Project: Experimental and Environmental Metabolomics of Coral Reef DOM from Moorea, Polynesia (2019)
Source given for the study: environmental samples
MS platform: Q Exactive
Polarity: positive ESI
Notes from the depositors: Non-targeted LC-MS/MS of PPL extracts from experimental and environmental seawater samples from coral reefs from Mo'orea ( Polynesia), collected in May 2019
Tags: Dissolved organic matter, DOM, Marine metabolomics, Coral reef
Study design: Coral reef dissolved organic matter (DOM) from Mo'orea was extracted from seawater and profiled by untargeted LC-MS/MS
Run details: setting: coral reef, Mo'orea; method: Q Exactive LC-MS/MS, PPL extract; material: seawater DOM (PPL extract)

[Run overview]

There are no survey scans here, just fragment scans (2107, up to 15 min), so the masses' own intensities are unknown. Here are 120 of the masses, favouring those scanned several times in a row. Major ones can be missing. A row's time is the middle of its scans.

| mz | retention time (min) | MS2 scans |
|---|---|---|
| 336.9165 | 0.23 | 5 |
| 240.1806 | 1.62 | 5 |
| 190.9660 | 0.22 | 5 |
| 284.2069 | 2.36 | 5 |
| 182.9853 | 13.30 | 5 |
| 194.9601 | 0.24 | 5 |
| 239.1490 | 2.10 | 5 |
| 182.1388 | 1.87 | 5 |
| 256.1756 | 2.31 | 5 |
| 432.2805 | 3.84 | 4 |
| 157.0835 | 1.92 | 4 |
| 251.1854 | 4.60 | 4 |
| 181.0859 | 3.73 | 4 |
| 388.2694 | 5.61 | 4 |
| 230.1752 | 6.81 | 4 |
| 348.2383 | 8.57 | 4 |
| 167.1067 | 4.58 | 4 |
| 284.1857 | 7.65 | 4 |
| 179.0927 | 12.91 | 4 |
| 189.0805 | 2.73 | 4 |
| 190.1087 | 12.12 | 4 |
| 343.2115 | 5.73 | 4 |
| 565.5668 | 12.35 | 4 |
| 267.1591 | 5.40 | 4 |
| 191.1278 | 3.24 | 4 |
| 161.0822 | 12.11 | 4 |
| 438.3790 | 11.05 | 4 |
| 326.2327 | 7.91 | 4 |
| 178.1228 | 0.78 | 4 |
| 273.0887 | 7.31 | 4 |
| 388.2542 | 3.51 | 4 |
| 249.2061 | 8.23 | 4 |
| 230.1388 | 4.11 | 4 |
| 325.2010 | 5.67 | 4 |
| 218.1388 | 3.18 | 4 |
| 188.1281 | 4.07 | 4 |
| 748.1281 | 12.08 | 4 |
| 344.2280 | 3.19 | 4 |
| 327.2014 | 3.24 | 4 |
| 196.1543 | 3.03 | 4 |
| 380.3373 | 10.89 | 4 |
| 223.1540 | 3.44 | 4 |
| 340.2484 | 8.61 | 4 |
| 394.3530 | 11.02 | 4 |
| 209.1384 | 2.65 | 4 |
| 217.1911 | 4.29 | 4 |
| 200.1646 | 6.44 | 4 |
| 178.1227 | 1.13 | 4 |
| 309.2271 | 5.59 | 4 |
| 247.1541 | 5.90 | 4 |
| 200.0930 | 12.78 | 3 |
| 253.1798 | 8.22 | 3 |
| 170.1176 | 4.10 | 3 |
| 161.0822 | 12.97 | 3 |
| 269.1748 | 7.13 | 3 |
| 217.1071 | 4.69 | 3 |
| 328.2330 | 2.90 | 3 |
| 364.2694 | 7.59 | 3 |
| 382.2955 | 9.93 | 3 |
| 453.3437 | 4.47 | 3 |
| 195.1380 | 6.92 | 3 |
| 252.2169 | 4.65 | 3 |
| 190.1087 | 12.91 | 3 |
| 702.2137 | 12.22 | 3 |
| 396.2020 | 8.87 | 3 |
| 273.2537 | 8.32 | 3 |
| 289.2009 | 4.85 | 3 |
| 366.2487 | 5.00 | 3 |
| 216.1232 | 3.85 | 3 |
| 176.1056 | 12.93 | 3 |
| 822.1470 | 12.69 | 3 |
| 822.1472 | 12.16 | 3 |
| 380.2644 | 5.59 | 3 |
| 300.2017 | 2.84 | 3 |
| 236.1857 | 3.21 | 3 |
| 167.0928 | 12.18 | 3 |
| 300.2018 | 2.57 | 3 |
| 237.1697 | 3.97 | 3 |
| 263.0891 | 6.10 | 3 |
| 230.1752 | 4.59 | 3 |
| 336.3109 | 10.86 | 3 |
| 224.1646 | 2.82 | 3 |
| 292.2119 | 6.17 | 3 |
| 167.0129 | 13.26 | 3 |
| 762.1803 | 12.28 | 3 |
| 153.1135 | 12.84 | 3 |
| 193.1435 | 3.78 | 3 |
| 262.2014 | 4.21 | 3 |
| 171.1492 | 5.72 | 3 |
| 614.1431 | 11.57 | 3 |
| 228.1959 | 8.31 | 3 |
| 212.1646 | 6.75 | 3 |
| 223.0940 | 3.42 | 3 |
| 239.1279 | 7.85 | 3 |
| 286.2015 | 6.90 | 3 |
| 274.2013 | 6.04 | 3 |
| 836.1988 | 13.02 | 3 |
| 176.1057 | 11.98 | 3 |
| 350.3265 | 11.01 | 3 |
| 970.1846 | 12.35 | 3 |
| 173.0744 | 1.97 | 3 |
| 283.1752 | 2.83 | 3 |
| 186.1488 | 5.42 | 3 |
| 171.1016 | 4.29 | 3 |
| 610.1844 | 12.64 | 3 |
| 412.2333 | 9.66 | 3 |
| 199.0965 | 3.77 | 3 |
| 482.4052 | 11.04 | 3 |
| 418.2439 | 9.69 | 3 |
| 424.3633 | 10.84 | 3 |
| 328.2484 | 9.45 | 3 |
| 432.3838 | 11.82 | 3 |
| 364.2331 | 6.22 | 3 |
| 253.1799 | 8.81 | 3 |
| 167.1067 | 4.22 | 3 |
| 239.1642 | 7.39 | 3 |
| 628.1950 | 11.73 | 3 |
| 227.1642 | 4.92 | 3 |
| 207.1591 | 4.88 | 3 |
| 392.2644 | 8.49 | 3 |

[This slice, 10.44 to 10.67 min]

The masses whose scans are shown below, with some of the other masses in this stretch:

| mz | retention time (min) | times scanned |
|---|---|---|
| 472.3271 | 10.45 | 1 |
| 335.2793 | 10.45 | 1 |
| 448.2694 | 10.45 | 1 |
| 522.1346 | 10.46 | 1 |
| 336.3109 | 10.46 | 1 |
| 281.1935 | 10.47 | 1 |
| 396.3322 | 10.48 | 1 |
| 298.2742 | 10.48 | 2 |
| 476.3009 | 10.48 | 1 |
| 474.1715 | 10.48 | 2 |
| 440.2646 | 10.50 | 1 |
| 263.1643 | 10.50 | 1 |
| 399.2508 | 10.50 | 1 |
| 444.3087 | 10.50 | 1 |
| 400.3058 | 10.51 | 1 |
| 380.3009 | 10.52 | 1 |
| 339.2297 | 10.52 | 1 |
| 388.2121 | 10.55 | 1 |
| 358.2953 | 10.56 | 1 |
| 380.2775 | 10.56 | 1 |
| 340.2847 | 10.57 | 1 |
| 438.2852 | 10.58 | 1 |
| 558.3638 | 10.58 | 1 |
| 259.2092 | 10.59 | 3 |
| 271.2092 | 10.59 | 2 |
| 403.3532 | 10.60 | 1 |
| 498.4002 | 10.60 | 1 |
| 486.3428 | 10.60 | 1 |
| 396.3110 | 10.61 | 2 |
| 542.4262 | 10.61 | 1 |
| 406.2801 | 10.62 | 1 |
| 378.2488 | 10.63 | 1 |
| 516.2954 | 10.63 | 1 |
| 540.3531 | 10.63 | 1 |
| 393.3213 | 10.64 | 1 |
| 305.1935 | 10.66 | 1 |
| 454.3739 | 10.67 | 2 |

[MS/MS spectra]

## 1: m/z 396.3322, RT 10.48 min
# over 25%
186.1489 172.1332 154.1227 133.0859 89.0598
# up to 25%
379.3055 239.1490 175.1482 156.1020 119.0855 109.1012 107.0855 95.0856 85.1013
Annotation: Composition C20H46NO6+; not identified further. Estimated probability 1.00. Likely class: Organooxygen compounds.
Fragment ions:
379.3055 C20H43O6+
239.1490 C10H23O6+
186.1489 C10H20NO2+
175.1482 C13H19+
172.1332 C9H18NO2+
156.1020 C8H14NO2+
154.1227 C9H16NO+
133.0859 C6H13O3+
119.0855 C9H11+
109.1012 C8H13+
107.0855 C8H11+
95.0856 C7H11+
89.0598 C4H9O2+
85.1013 C6H13+

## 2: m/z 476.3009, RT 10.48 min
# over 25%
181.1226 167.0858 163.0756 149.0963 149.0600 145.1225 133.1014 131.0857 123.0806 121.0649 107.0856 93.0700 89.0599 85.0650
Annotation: Ion formula probably C27H42NO6+. Estimated probability 0.85.
Fragment ions:
181.1226 C11H17O2+
167.0858 C13H11+
163.0756 C10H11O2+
149.0963 C10H13O+
149.0600 C9H9O2+
145.1225 C8H17O2+
133.1014 C10H13+
131.0857 C10H11+
123.0806 C8H11O+
121.0649 C8H9O+
107.0856 C8H11+
93.0700 C7H9+
85.0650 C5H9O+

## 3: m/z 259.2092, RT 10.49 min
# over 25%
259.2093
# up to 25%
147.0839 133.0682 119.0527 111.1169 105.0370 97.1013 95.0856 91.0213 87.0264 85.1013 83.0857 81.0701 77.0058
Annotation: Ion C15H31OS+, likely [M+H]+ of C15H30OS; structure open. Estimated probability 0.92.
Fragment ions:
259.2093 precursor
147.0839 C7H15OS+
133.0682 C6H13OS+
119.0527 C5H11OS+
111.1169 C8H15+
105.0370 C4H9OS+
97.1013 C7H13+
95.0856 C7H11+
91.0213 C3H7OS+
87.0264 C4H7S+
85.1013 C6H13+
83.0857 C6H11+
81.0701 C6H9+
77.0058 C2H5OS+

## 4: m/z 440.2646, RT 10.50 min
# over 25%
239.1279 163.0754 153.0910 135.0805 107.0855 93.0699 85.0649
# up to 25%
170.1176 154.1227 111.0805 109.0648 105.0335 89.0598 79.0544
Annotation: Ion C23H38NO7+, likely [M+NH4]+ of C23H34O7; structure open. Estimated probability 0.89.
Fragment ions:
239.1279 C13H19O4+
170.1176 C9H16NO2+
163.0754 C10H11O2+
154.1227 C9H16NO+
153.0910 C9H13O2+
135.0805 C9H11O+
111.0805 C7H11O+
109.0648 C7H9O+
107.0855 C8H11+
105.0335 C7H5O+
93.0699 C7H9+
89.0598 C4H9O2+
85.0649 C5H9O+
79.0544 C6H7+

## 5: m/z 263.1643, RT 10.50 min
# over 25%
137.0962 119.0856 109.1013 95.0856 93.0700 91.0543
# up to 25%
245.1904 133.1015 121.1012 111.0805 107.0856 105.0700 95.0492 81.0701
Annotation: Composition C16H23O3+; not identified further. Estimated probability 1.00.
Fragment ions:
137.0962 C9H13O+
133.1015 C10H13+
119.0856 C9H11+
111.0805 C7H11O+
109.1013 C8H13+
107.0856 C8H11+
105.0700 C8H9+
95.0856 C7H11+
95.0492 C6H7O+
93.0700 C7H9+
91.0543 C7H7+
81.0701 C6H9+

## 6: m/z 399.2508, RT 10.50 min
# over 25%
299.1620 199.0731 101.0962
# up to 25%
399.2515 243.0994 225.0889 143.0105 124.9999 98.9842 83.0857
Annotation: C18H39O7P, seen as [M+H]+. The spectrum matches Tri(butoxyethyl)phosphate, CCCCOCCOP(=O)(OCCOCCCC)OCCOCCCC (MSI level 2). Class: Organic acids and derivatives > Organic phosphoric acids and derivatives.
Fragment ions:
399.2515 precursor
299.1620 C12H28O6P+ (piece *OP(=O)(OCCOCCCC)OCCOCCCC)
243.0994 C8H20O6P+
225.0889 C8H18O5P+
199.0731 C6H16O5P+
143.0105 C2H8O5P+
124.9999 C2H6O4P+
101.0962 C6H13O+ (piece *CCOCCCC)
98.9842 H4O4P+
83.0857 C6H11+

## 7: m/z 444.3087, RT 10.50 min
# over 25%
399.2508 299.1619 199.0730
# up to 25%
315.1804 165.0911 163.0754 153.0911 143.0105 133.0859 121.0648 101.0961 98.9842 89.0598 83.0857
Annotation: Ion C20H47NO7P+, likely [M+NH4]+ of C20H43O7P; structure open. Estimated probability 0.79.
Fragment ions:
399.2508 C18H40O7P+
299.1619 C12H28O6P+
199.0730 C6H16O5P+
165.0911 C10H13O2+
163.0754 C10H11O2+
153.0911 C9H13O2+
143.0105 C2H8O5P+
133.0859 C6H13O3+
121.0648 C8H9O+
101.0961 C6H13O+
98.9842 H4O4P+
89.0598 C4H9O2+
83.0857 C6H11+
Chance of each structure for C20H43O7P [M+NH4]+:
0.10 CCCCCCOCCOP(=O)(OCCOCCCC)OCCOCCCC (in silico)
0.90 not listed

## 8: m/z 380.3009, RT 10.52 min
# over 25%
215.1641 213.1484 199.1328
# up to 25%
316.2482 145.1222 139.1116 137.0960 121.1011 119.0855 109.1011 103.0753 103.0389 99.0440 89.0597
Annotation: Ion C19H42NO6+, likely [M+NH4]+ of C19H38O6; structure open.

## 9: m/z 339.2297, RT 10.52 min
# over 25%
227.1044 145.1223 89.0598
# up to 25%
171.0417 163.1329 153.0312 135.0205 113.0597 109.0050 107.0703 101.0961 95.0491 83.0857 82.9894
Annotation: Ion formula probably C16H36O5P+. Estimated probability 0.88. Likely class: Organooxygen compounds.
Fragment ions:
227.1044 C8H20O5P+
171.0417 C4H12O5P+
153.0312 C4H10O4P+
145.1223 C8H17O2+
135.0205 C4H8O3P+
113.0597 C6H9O2+
109.0050 C2H6O3P+
101.0961 C6H13O+
95.0491 C6H7O+
89.0598 C4H9O2+
83.0857 C6H11+
82.9894 H4O3P+

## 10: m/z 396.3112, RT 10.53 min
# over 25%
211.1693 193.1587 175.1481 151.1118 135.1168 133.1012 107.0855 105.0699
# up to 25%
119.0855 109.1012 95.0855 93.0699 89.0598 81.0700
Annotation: Composition C23H42NO4+; not identified further. Estimated probability 1.00.
Fragment ions:
211.1693 C13H23O2+
193.1587 C13H21O+
175.1481 C13H19+
151.1118 C10H15O+
135.1168 C10H15+
133.1012 C10H13+
119.0855 C9H11+
109.1012 C8H13+
107.0855 C8H11+
105.0699 C8H9+
95.0855 C7H11+
93.0699 C7H9+
81.0700 C6H9+

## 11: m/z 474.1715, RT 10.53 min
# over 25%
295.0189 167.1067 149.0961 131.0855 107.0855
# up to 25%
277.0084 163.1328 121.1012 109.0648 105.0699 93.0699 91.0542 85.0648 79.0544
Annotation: By mass alone: 167.1067 C10H15O2+, 163.1328 C8H19O3+, 149.0961 C10H13O+, 131.0855 C10H11+, 109.0648 C7H9O+, 107.0855 C8H11+, 105.0699 C8H9+, 93.0699 C7H9+, 91.0542 C7H7+, 85.0648 C5H9O+, 79.0544 C6H7+. No formula scored well. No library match.

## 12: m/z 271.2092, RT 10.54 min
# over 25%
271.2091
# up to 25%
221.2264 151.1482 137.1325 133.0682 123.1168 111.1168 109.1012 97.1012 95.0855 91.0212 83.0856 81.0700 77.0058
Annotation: Ion C16H31OS+, likely [M+H]+ of C16H30OS; structure open. Estimated probability 0.88.
Fragment ions:
271.2091 precursor
221.2264 C16H29+
151.1482 C11H19+
137.1325 C10H17+
133.0682 C6H13OS+
123.1168 C9H15+
111.1168 C8H15+
109.1012 C8H13+
97.1012 C7H13+
95.0855 C7H11+
91.0212 C3H7OS+
83.0856 C6H11+
81.0700 C6H9+
77.0058 C2H5OS+

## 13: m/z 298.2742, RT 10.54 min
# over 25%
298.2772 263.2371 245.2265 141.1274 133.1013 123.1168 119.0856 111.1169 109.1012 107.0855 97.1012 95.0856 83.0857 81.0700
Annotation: Composition C18H36NO2+; not identified further. Estimated probability 1.00. Likely class: Fatty Acyls.
Fragment ions:
298.2772 precursor
263.2371 C18H31O+
245.2265 C18H29+
141.1274 C9H17O+
133.1013 C10H13+
123.1168 C9H15+
119.0856 C9H11+
111.1169 C8H15+
109.1012 C8H13+
107.0855 C8H11+
97.1012 C7H13+
95.0856 C7H11+
83.0857 C6H11+
81.0700 C6H9+

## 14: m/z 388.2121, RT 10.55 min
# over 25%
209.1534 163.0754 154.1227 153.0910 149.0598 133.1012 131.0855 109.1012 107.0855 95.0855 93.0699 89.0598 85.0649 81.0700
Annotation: Composition C22H30NO5+; not identified further. Estimated probability 0.97.
Fragment ions:
209.1534 C13H21O2+
163.0754 C10H11O2+
154.1227 C9H16NO+
153.0910 C9H13O2+
149.0598 C9H9O2+
133.1012 C10H13+
131.0855 C10H11+
109.1012 C8H13+
107.0855 C8H11+
95.0855 C7H11+
93.0699 C7H9+
85.0649 C5H9O+
81.0700 C6H9+

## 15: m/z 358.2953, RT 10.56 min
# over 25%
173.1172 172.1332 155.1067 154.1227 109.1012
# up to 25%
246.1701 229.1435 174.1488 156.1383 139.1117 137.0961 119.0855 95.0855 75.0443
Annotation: Composition C20H40NO4+; not identified further. Estimated probability 0.93.
Fragment ions:
246.1701 C12H24NO4+
229.1435 C12H21O4+
174.1488 C9H20NO2+
173.1172 C9H17O3+
172.1332 C9H18NO2+
156.1383 C9H18NO+
155.1067 C9H15O2+
154.1227 C9H16NO+
139.1117 C9H15O+
137.0961 C9H13O+
119.0855 C9H11+
109.1012 C8H13+
95.0855 C7H11+
75.0443 C3H7O2+

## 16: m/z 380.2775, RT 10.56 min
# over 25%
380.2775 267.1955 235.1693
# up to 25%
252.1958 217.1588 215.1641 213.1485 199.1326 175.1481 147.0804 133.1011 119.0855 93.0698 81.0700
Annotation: Ion formula probably C20H39NNaO4+. Another ion of the same compound would help confirm this. Estimated probability 0.72.
Fragment ions:
380.2775 precursor
267.1955 C16H27O3+
252.1958 C15H26NO2+
215.1641 C12H23O3+
213.1485 C12H21O3+
199.1326 C11H19O3+
175.1481 C13H19+
147.0804 C10H11O+
133.1011 C10H13+
119.0855 C9H11+
93.0698 C7H9+
81.0700 C6H9+

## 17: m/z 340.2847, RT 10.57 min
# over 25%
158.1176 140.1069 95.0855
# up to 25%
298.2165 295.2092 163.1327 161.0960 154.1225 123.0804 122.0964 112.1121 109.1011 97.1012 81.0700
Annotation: Ion C20H38NO3+, likely [M+H]+ of C20H37NO3; structure open. Estimated probability 0.80.
Fragment ions:
161.0960 C11H13O+
158.1176 C8H16NO2+
140.1069 C8H14NO+
123.0804 C8H11O+
97.1012 C7H13+
95.0855 C7H11+

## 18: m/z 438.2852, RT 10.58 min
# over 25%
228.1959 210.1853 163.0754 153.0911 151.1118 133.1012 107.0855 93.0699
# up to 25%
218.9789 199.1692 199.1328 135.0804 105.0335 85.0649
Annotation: Composition C24H40NO6+; not identified further. Estimated probability 1.00.
Fragment ions:
228.1959 C13H26NO2+
210.1853 C13H24NO+
199.1692 C12H23O2+
199.1328 C11H19O3+
163.0754 C10H11O2+
153.0911 C9H13O2+
151.1118 C10H15O+
135.0804 C9H11O+
133.1012 C10H13+
107.0855 C8H11+
105.0335 C7H5O+
93.0699 C7H9+
85.0649 C5H9O+

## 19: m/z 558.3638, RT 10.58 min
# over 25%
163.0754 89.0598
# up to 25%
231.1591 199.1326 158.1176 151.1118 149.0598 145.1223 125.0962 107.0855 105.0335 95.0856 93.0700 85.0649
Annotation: Ion C29H52NO9+, likely [M+NH4]+ of C29H48O9; structure open. Estimated probability 0.82.
Fragment ions:
231.1591 C12H23O4+
199.1326 C11H19O3+
163.0754 C10H11O2+
158.1176 C8H16NO2+
149.0598 C9H9O2+
145.1223 C8H17O2+
125.0962 C8H13O+
107.0855 C8H11+
105.0335 C7H5O+
93.0700 C7H9+
89.0598 C4H9O2+

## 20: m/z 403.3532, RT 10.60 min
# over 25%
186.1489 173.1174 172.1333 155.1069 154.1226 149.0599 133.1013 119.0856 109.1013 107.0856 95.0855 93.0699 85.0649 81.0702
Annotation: Ion formula probably C22H47N2O4+. Another ion of the same compound would help confirm this. Estimated probability 0.57.
Fragment ions:
186.1489 C10H20NO2+
173.1174 C9H17O3+
172.1333 C9H18NO2+
155.1069 C9H15O2+
154.1226 C9H16NO+
149.0599 C9H9O2+
133.1013 C10H13+
119.0856 C9H11+
109.1013 C8H13+
107.0856 C8H11+
95.0855 C7H11+
93.0699 C7H9+
85.0649 C5H9O+
81.0702 C6H9+

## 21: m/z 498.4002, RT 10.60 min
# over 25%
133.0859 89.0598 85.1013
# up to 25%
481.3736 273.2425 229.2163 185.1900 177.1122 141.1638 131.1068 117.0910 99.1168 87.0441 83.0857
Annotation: Tentatively CCCCCCCCCCCOCCOCCOCCOCCOCCOCCOCCO or a related isomer (C25H52O8, [M+NH4]+). Estimated probability 0.51. Likely class: Organooxygen compounds.
Fragment ions:
481.3736 C25H53O8+
273.2425 C16H33O3+
229.2163 C14H29O2+
185.1900 C12H25O+
177.1122 C8H17O4+
141.1638 C10H21+
133.0859 C6H13O3+
131.1068 C7H15O2+
117.0910 C6H13O2+
99.1168 C7H15+
89.0598 C4H9O2+
87.0441 C4H7O2+
85.1013 C6H13+
83.0857 C6H11+

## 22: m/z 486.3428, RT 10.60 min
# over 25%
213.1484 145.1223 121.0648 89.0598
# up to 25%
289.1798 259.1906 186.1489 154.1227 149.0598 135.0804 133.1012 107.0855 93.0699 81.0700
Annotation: Composition C26H48NO7+; not identified further. Estimated probability 0.95.
Fragment ions:
259.1906 C14H27O4+
213.1484 C12H21O3+
186.1489 C10H20NO2+
154.1227 C9H16NO+
149.0598 C9H9O2+
145.1223 C8H17O2+
135.0804 C9H11O+
133.1012 C10H13+
121.0648 C8H9O+
107.0855 C8H11+
93.0699 C7H9+
81.0700 C6H9+

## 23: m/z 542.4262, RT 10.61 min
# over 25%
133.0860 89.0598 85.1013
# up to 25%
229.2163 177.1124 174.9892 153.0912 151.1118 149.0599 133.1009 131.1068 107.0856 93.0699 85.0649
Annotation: Ion C27H60NO9+, likely [M+NH4]+ of C27H56O9; structure open. Estimated probability 0.95. Likely class: Organooxygen compounds.
Fragment ions:
229.2163 C14H29O2+
177.1124 C8H17O4+
153.0912 C9H13O2+
151.1118 C10H15O+
149.0599 C9H9O2+
133.1009 C10H13+
133.0860 C6H13O3+
131.1068 C7H15O2+
107.0856 C8H11+
93.0699 C7H9+
89.0598 C4H9O2+
85.1013 C6H13+
85.0649 C5H9O+

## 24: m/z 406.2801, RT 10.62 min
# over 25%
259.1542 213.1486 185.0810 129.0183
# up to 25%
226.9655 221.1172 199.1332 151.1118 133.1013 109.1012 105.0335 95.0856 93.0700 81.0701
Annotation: Tentatively CCCCCCOC(=O)C(O)(CC(=O)OCCCC)CC(=O)OCCCC or a related isomer (C20H36O7, [M+NH4]+). Estimated probability 0.52. Likely class: Carboxylic acids and derivatives.
Fragment ions:
259.1542 C13H23O5+
221.1172 C13H17O3+
213.1486 C12H21O3+
199.1332 C11H19O3+
185.0810 C9H13O4+
151.1118 C10H15O+
133.1013 C10H13+
129.0183 C5H5O4+
109.1012 C8H13+
105.0335 C7H5O+
95.0856 C7H11+
93.0700 C7H9+
81.0701 C6H9+
Chance of each structure for C20H36O7 [M+NH4]+:
0.25 CCCCCCOC(=O)C(O)(CC(=O)OCCCC)CC(=O)OCCCC
0.10 CCCCCCOC(=O)CC(O)(CC(=O)OCCCC)C(=O)OCCCC (in silico)
0.65 not listed

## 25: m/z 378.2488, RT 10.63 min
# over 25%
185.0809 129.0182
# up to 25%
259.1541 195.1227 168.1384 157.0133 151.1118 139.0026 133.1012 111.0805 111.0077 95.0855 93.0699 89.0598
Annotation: Likely Tributyl citrate, CCCCOC(=O)CC(O)(CC(=O)OCCCC)C(=O)OCCCC (C18H32O7, [M+NH4]+). Estimated probability 0.76.
Fragment ions:
259.1541 C13H23O5+
185.0809 C9H13O4+
157.0133 C6H5O5+
133.1012 C10H13+
129.0182 C5H5O4+
111.0805 C7H11O+
111.0077 C5H3O3+
93.0699 C7H9+
Chance of each structure for C18H32O7 [M+NH4]+:
0.76 Tributyl citrate, CCCCOC(=O)CC(O)(CC(=O)OCCCC)C(=O)OCCCC
0.04 tris(2-methylpropyl) 2-hydroxypropane-1,2,3-tricarboxylate, CC(C)COC(=O)CC(O)(CC(=O)OCC(C)C)C(=O)OCC(C)C
0.20 not listed

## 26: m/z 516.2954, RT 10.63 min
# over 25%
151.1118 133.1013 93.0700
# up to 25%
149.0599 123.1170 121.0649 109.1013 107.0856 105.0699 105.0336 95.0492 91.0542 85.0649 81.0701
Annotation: Ion formula probably C29H42NO7+. Estimated probability 0.63.
Fragment ions:
151.1118 C10H15O+
149.0599 C9H9O2+
133.1013 C10H13+
121.0649 C8H9O+
107.0856 C8H11+
105.0699 C8H9+
105.0336 C7H5O+
95.0492 C6H7O+
93.0700 C7H9+
91.0542 C7H7+
81.0701 C6H9+

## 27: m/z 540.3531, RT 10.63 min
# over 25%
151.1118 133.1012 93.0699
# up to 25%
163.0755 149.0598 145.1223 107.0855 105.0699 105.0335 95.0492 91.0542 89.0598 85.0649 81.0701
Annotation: Ion formula probably C29H50NO8+. Estimated probability 0.72.
Fragment ions:
163.0755 C10H11O2+
151.1118 C10H15O+
149.0598 C9H9O2+
145.1223 C8H17O2+
133.1012 C10H13+
107.0855 C8H11+
105.0699 C8H9+
93.0699 C7H9+
91.0542 C7H7+

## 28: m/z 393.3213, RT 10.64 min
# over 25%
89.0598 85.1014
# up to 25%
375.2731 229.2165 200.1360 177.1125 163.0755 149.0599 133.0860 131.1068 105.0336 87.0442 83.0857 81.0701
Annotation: Ion C21H45O6+, likely [M+H]+ of C21H44O6; structure open. Estimated probability 0.94. Likely class: Organooxygen compounds.
Fragment ions:
229.2165 C14H29O2+
131.1068 C7H15O2+
105.0336 C7H5O+
87.0442 C4H7O2+
85.1014 C6H13+
83.0857 C6H11+
81.0701 C6H9+

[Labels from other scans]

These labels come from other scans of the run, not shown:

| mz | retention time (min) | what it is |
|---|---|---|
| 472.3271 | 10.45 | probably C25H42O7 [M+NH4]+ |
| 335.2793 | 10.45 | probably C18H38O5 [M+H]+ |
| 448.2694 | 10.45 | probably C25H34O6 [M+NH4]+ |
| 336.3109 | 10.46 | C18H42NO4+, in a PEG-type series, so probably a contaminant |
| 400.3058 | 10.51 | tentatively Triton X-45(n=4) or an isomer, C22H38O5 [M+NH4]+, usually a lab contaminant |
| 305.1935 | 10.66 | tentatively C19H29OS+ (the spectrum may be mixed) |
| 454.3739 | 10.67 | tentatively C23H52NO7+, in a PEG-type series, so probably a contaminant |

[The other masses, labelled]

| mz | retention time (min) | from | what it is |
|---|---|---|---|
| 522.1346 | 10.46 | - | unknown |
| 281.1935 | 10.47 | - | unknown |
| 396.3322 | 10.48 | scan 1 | C20H46NO6+, in a PEG-type series, so probably a contaminant |
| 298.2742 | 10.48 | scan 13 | C18H36NO2+ |
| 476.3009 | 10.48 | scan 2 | tentatively C27H42NO6+ |
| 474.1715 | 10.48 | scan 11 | unknown |
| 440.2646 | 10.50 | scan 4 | probably C23H34O7 [M+NH4]+ |
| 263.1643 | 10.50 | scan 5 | C16H23O3+ |
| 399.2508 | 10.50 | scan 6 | putatively Tri(butoxyethyl)phosphate, C18H39O7P [M+H]+, usually a lab contaminant |
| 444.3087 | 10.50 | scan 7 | probably C20H43O7P [M+NH4]+ |
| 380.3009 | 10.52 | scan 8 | probably C19H38O6 [M+NH4]+ |
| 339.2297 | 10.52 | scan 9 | tentatively C16H36O5P+ |
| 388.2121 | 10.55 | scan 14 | C22H30NO5+ |
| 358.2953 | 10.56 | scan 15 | C20H40NO4+ |
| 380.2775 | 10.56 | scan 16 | tentatively C20H39NNaO4+ |
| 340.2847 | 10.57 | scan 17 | probably C20H37NO3 [M+H]+ |
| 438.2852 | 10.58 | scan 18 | C24H40NO6+ |
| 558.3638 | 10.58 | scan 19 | probably C29H48O9 [M+NH4]+ |
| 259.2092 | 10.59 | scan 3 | probably C15H30OS [M+H]+ |
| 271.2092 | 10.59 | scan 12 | probably C16H30OS [M+H]+ |
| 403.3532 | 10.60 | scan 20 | tentatively C22H47N2O4+ |
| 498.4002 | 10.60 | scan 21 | tentatively CCCCCCCCCCCOCCOCCOCCOCCOCCOCCOCCO or an isomer, C25H52O8 [M+NH4]+, usually a lab contaminant |
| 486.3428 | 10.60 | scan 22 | C26H48NO7+ |
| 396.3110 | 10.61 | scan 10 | C23H42NO4+ |
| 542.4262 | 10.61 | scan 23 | probably C27H56O9 [M+NH4]+, in a PEG-type series, so probably a contaminant |
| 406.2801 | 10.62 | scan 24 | tentatively CCCCCCOC(=O)C(O)(CC(=O)OCCCC)CC(=O)OCCCC or an isomer, C20H36O7 [M+NH4]+, usually a lab contaminant |
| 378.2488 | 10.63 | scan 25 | likely Tributyl citrate, C18H32O7 [M+NH4]+, usually a lab contaminant |
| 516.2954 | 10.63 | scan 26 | tentatively C29H42NO7+ |
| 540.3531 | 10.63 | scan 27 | tentatively C29H50NO8+ |
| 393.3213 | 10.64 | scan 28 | probably C21H44O6 [M+H]+ |